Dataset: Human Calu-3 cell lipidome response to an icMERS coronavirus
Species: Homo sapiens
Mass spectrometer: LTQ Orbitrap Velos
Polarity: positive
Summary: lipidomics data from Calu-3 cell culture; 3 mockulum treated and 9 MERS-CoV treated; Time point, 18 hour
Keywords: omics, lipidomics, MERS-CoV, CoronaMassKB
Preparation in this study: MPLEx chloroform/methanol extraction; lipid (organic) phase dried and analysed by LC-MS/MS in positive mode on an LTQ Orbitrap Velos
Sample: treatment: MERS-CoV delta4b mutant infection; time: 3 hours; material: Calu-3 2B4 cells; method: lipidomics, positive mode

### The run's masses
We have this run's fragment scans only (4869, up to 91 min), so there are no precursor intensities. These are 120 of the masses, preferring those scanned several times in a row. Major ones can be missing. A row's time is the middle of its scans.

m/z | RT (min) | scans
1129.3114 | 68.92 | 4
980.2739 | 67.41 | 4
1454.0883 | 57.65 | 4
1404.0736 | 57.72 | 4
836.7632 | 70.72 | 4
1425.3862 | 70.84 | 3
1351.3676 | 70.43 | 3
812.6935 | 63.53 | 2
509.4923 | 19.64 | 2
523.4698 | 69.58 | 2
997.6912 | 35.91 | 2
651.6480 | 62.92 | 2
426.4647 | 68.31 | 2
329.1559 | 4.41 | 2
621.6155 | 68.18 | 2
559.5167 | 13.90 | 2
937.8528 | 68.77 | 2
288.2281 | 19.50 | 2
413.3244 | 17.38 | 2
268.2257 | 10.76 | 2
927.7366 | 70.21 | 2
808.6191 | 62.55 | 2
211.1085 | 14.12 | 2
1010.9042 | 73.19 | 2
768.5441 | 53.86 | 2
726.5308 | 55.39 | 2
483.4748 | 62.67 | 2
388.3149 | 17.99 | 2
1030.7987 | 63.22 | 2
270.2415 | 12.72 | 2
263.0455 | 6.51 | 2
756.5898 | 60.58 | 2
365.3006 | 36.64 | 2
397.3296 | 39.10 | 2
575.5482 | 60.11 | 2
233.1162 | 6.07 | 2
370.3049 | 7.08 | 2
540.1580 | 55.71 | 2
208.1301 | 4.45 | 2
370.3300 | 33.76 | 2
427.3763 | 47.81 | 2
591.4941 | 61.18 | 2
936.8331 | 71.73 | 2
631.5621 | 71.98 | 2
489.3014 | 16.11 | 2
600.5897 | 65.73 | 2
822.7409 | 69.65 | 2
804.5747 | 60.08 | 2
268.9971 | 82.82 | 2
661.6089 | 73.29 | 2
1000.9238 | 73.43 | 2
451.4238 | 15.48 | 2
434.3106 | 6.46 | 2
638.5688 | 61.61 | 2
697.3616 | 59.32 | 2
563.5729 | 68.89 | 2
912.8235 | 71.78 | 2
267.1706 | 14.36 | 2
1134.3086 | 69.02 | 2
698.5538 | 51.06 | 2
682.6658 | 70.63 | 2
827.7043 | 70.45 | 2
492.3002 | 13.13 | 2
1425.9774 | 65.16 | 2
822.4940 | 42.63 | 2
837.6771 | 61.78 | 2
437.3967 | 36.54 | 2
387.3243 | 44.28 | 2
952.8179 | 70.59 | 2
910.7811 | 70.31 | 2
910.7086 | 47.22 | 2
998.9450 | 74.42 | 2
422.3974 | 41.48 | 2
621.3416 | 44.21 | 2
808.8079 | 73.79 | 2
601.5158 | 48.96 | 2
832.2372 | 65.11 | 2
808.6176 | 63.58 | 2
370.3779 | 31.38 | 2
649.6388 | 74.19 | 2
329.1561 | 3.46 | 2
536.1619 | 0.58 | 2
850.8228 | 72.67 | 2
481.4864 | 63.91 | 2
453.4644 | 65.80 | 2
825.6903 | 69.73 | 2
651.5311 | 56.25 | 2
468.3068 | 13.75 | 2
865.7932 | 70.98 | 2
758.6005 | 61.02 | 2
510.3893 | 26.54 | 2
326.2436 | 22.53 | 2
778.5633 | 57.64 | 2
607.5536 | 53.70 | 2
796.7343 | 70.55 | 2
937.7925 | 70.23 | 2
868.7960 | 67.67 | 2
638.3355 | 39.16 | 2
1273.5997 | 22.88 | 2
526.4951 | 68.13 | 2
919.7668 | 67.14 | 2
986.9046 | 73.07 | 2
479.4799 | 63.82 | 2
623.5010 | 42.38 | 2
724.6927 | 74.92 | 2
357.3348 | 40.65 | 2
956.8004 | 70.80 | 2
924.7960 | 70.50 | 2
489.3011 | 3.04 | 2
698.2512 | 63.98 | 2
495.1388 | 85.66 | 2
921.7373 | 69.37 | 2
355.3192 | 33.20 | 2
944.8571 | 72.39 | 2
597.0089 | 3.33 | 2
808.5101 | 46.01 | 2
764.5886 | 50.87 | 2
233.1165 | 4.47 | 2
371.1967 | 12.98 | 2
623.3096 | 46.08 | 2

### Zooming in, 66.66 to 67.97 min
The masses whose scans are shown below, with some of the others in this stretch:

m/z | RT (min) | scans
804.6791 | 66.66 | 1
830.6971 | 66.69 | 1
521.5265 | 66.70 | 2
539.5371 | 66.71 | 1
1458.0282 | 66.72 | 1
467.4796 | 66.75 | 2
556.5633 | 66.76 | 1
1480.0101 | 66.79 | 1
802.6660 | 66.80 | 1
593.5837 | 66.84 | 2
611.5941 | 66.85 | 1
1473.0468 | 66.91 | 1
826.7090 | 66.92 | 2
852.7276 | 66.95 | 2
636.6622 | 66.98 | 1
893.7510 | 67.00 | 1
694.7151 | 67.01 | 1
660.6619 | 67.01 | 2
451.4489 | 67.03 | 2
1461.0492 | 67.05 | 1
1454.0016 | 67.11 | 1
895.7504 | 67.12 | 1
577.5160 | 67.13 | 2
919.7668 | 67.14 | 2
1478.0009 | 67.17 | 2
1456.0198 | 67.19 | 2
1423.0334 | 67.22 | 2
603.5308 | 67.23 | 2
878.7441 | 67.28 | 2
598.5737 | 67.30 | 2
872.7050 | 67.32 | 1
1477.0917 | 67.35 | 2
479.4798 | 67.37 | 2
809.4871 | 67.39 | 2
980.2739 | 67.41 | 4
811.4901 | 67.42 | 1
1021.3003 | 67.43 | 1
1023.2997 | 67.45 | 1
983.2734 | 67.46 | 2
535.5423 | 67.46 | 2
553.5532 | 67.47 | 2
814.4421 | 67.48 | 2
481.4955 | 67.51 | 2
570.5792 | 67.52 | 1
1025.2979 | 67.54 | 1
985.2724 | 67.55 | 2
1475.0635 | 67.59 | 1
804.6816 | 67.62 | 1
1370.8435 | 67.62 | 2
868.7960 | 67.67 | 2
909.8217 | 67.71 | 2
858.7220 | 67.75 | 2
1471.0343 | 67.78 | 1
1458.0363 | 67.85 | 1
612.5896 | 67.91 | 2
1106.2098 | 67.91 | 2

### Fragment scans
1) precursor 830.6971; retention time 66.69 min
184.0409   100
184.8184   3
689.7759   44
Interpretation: Tentative composition C48H97NO7P+. This scan alone may not settle the call.

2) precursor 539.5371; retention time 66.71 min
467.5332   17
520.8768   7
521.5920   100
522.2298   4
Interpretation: The ion is C35H71O3+. This scan alone may not settle the call.

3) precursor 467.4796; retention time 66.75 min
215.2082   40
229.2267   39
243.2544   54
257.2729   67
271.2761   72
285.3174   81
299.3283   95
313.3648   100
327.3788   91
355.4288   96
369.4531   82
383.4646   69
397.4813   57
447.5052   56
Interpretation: Tentative composition C31H63O2+. This scan alone may not settle the call. Much of the strong signal is not assigned to this ion.

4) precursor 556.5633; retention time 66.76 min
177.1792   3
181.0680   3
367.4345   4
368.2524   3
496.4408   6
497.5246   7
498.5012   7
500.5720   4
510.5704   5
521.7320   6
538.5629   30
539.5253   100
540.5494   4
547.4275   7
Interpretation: Tentative composition C35H74NO3+.

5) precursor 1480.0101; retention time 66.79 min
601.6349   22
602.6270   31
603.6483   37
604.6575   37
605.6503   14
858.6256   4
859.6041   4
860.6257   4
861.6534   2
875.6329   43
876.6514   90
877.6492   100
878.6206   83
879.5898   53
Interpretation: Tentative composition C81H148NaO17P2+. The selected precursor is its M+2 isotope peak.

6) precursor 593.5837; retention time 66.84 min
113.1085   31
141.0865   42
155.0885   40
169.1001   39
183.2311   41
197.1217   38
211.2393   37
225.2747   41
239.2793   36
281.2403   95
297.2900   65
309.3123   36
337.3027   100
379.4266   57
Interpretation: Tentative composition C39H77O3+. This scan alone may not settle the call. Much of the strong signal is not assigned to this ion.

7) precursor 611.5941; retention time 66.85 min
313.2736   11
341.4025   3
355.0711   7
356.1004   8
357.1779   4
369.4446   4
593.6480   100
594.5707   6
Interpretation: The ion is C39H79O4+. This scan alone may not settle the call. Much of the strong signal is not assigned to this ion.

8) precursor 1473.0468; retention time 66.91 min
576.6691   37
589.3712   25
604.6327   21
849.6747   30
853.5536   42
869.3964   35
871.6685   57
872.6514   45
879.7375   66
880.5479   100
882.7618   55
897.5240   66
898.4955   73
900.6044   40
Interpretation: Tentative composition C81H152NO17P2+. Much of the strong signal is not assigned to this ion.

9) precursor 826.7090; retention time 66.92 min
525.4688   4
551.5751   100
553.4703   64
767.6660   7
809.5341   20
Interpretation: The ion is C49H96NO8+. This scan alone may not settle the call. Confidence 0.96.
Assigned peaks: 551.5751 C37H75O2+

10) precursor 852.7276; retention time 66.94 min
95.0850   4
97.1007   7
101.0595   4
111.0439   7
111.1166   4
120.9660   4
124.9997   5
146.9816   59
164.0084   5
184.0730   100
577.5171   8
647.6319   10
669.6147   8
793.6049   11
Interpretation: By mass alone: 111.0439 C6H7O2+, 97.1007 C7H13+. No formula scored well. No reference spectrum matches.

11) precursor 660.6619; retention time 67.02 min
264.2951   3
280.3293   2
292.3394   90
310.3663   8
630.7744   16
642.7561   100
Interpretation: The ion is C44H86NO2+. This scan alone may not settle the call.

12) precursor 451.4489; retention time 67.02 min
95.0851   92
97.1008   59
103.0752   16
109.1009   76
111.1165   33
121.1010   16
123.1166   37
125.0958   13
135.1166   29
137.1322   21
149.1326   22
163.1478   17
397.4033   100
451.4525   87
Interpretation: Tentative composition C30H59O2+. This scan alone may not settle the call. Confidence 0.83.
Assigned peaks: 451.4525 C30H59O2+ precursor; 397.4033 C26H53O2+ (loss of C4H6); 163.1478 C12H19+; 149.1326 C11H17+; 137.1322 C10H17+; 135.1166 C10H15+; 125.0958 C8H13O+; 123.1166 C9H15+; 121.1010 C9H13+; 111.1165 C8H15+; 109.1009 C8H13+; 103.0752 C5H11O2+; 97.1008 C7H13+; 95.0851 C7H11+

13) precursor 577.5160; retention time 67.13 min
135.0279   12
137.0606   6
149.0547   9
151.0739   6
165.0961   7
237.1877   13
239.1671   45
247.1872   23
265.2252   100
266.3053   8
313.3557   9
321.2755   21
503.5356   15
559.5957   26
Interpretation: The ion is C37H69O4+. This scan alone may not settle the call.

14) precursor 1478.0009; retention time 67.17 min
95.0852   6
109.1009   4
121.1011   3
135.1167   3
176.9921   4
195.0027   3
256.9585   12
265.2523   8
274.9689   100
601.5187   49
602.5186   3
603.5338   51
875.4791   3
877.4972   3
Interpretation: Tentatively the lipid CL 72:5 (C81H148O17P2, [M+Na]+). Confidence 0.58.
Assigned peaks: 274.9689 C3H10NaO9P2+; 265.2523 C18H33O+; 256.9585 C3H8NaO8P2+; 176.9921 C3H7NaO5P+; 95.0852 C7H11+

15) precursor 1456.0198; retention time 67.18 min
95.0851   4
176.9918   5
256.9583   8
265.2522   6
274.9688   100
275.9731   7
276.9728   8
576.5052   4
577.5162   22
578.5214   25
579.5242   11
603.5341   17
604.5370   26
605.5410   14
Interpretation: Comes out with scan 14, and together they fit one molecule, C81H148O17P2, as [M+Na]+ there and [M+H]+ here. That would make the ion C81H149O17P2+.

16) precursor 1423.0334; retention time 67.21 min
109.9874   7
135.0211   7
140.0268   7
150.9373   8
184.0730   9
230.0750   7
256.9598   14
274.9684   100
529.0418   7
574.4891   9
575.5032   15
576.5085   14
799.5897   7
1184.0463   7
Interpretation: Tentative composition C77H150NO17P2+. Confidence 0.51.
Assigned peaks: 1184.0463 C72H145O7P2+; 256.9598 C5H7O8P2+; 184.0730 C5H15NO4P+; 135.0211 C4H8O3P+

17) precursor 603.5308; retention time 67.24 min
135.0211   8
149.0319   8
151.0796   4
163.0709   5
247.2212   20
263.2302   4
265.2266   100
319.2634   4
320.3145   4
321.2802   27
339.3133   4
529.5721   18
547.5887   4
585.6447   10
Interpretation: Tentative composition C37H72NaO4+. Another ion of the same compound would help confirm this.

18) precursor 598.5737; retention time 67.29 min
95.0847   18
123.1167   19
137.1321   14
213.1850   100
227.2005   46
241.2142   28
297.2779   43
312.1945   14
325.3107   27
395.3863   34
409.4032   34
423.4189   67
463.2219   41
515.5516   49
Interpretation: Tentative composition C37H76NO4+. Confidence 0.86.
Assigned peaks: 423.4189 C28H55O2+; 409.4032 C27H53O2+; 395.3863 C26H51O2+; 325.3107 C21H41O2+; 297.2779 C19H37O2+; 227.2005 C14H27O2+; 213.1850 C13H25O2+; 137.1321 C10H17+; 123.1167 C9H15+; 95.0847 C7H11+

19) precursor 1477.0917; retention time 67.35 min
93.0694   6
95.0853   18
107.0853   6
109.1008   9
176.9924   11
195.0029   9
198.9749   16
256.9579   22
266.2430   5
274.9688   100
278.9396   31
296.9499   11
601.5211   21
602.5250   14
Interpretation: By mass alone: 109.1008 C8H13+, 107.0853 C8H11+, 95.0853 C7H11+, 93.0694 C7H9+. No formula scored well. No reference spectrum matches.

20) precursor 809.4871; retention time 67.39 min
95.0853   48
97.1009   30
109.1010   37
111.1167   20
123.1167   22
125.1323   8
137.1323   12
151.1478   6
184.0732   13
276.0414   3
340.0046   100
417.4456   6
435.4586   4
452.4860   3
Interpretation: By mass alone: 151.1478 C11H19+, 137.1323 C10H17+, 125.1323 C9H17+, 123.1167 C9H15+, 111.1167 C8H15+, 109.1010 C8H13+, 97.1009 C7H13+, 95.0853 C7H11+. No formula scored well. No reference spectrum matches.

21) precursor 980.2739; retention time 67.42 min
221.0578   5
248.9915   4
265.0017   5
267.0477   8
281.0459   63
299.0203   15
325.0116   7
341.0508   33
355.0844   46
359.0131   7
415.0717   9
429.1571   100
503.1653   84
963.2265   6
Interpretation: Likely siloxane background ion. This scan alone may not settle the call. Confidence 0.93.

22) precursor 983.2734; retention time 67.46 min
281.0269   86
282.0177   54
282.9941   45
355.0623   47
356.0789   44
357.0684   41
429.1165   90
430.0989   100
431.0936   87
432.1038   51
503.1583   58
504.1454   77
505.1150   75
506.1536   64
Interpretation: Likely siloxane background ion. This scan alone may not settle the call. Confidence 0.93.

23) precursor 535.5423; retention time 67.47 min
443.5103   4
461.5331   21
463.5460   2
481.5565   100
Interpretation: Likely inorganic or metal-containing ion. Confidence 0.80.

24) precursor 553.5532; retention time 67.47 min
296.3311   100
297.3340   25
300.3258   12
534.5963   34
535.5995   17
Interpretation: Likely inorganic or metal-containing ion. This scan alone may not settle the call. Confidence 0.78.

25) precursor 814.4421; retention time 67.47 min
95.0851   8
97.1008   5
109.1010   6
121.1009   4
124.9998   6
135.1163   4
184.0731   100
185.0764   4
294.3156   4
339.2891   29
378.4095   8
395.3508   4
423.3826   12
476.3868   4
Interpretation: By mass alone: 109.1010 C8H13+, 95.0851 C7H11+. No formula scored well. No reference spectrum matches.

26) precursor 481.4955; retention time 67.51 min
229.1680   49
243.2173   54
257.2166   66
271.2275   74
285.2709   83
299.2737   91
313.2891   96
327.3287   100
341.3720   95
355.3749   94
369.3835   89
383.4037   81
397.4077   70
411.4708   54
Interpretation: Tentative composition C32H65O2+. This scan alone may not settle the call. Much of the strong signal is not assigned to this ion.

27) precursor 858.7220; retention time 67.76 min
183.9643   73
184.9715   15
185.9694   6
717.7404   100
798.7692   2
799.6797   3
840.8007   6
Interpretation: Lipid PC O-42:1 (C50H100NO7P, [M+H]+); chains and positions are not fixed. This scan alone may not settle the call. Confidence 0.92.
Assigned peaks: 183.9643 C2H3NO7P+

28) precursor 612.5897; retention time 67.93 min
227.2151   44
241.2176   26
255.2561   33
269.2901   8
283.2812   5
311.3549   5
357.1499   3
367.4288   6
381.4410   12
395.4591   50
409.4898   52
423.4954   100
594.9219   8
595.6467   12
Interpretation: The ion is C38H78NO4+.

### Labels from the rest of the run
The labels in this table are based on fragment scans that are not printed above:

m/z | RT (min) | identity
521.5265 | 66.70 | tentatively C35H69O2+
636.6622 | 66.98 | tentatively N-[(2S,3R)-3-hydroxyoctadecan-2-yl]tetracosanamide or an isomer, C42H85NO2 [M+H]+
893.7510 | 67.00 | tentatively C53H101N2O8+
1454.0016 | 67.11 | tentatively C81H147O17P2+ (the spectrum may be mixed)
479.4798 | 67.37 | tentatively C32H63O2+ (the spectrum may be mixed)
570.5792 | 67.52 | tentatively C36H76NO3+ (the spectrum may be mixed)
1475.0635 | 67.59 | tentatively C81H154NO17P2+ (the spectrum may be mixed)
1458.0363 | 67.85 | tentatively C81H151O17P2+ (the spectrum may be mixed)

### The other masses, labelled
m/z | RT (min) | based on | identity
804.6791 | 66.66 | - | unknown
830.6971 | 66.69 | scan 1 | tentatively C48H97NO7P+
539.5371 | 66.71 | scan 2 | probably C35H71O3+
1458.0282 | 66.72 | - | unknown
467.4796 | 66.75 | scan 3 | tentatively C31H63O2+ (the spectrum may be mixed)
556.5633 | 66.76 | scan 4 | tentatively C35H74NO3+
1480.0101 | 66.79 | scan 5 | perhaps an isotope peak of C81H148NaO17P2+
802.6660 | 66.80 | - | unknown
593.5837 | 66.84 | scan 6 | tentatively C39H77O3+ (the spectrum may be mixed)
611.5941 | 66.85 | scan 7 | probably C39H79O4+ (the spectrum may be mixed)
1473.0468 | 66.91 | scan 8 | tentatively C81H152NO17P2+ (the spectrum may be mixed)
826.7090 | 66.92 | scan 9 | probably C49H96NO8+
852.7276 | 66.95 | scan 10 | unknown
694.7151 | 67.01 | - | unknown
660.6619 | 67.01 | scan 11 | probably C44H86NO2+
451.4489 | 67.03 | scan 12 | tentatively C30H59O2+
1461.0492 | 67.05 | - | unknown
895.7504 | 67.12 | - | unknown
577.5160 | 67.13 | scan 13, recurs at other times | probably C37H69O4+ (perhaps background, or a peak's tail)
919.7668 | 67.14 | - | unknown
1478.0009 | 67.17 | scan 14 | tentatively CL 72:5, C81H148O17P2 [M+Na]+
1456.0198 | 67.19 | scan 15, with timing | probably [M+H]+ of the molecule that gives 1478.0009 (tentatively CL 72:5)
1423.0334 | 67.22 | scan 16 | tentatively C77H150NO17P2+
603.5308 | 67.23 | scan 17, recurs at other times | tentatively C37H72NaO4+ (perhaps background, or a peak's tail)
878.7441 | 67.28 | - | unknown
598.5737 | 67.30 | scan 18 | tentatively C37H76NO4+
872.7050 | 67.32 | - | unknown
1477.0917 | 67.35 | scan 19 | unknown
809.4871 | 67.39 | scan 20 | unknown
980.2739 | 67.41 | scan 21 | probably a siloxane background ion
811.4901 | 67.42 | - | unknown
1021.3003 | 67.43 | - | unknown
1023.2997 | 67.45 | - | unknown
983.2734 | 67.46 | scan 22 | probably a siloxane background ion
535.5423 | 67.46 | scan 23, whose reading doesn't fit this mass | unknown
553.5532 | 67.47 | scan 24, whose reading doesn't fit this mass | unknown
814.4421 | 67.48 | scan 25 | unknown
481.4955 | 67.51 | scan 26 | tentatively C32H65O2+ (the spectrum may be mixed)
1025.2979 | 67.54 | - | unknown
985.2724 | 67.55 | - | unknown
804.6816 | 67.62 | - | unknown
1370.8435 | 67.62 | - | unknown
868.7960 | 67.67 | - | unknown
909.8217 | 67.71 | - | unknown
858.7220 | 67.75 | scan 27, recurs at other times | likely PC O-42:1, C50H100NO7P [M+H]+ (perhaps background, or a peak's tail)
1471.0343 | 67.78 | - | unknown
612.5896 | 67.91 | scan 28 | probably C38H78NO4+
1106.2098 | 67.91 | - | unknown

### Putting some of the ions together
- At 67.17 min, 2 masses probably come from one molecule, tentatively CL 72:5 (C81H148O17P2): 1478.0009 [M+Na]+ and 1456.0198 [M+H]+.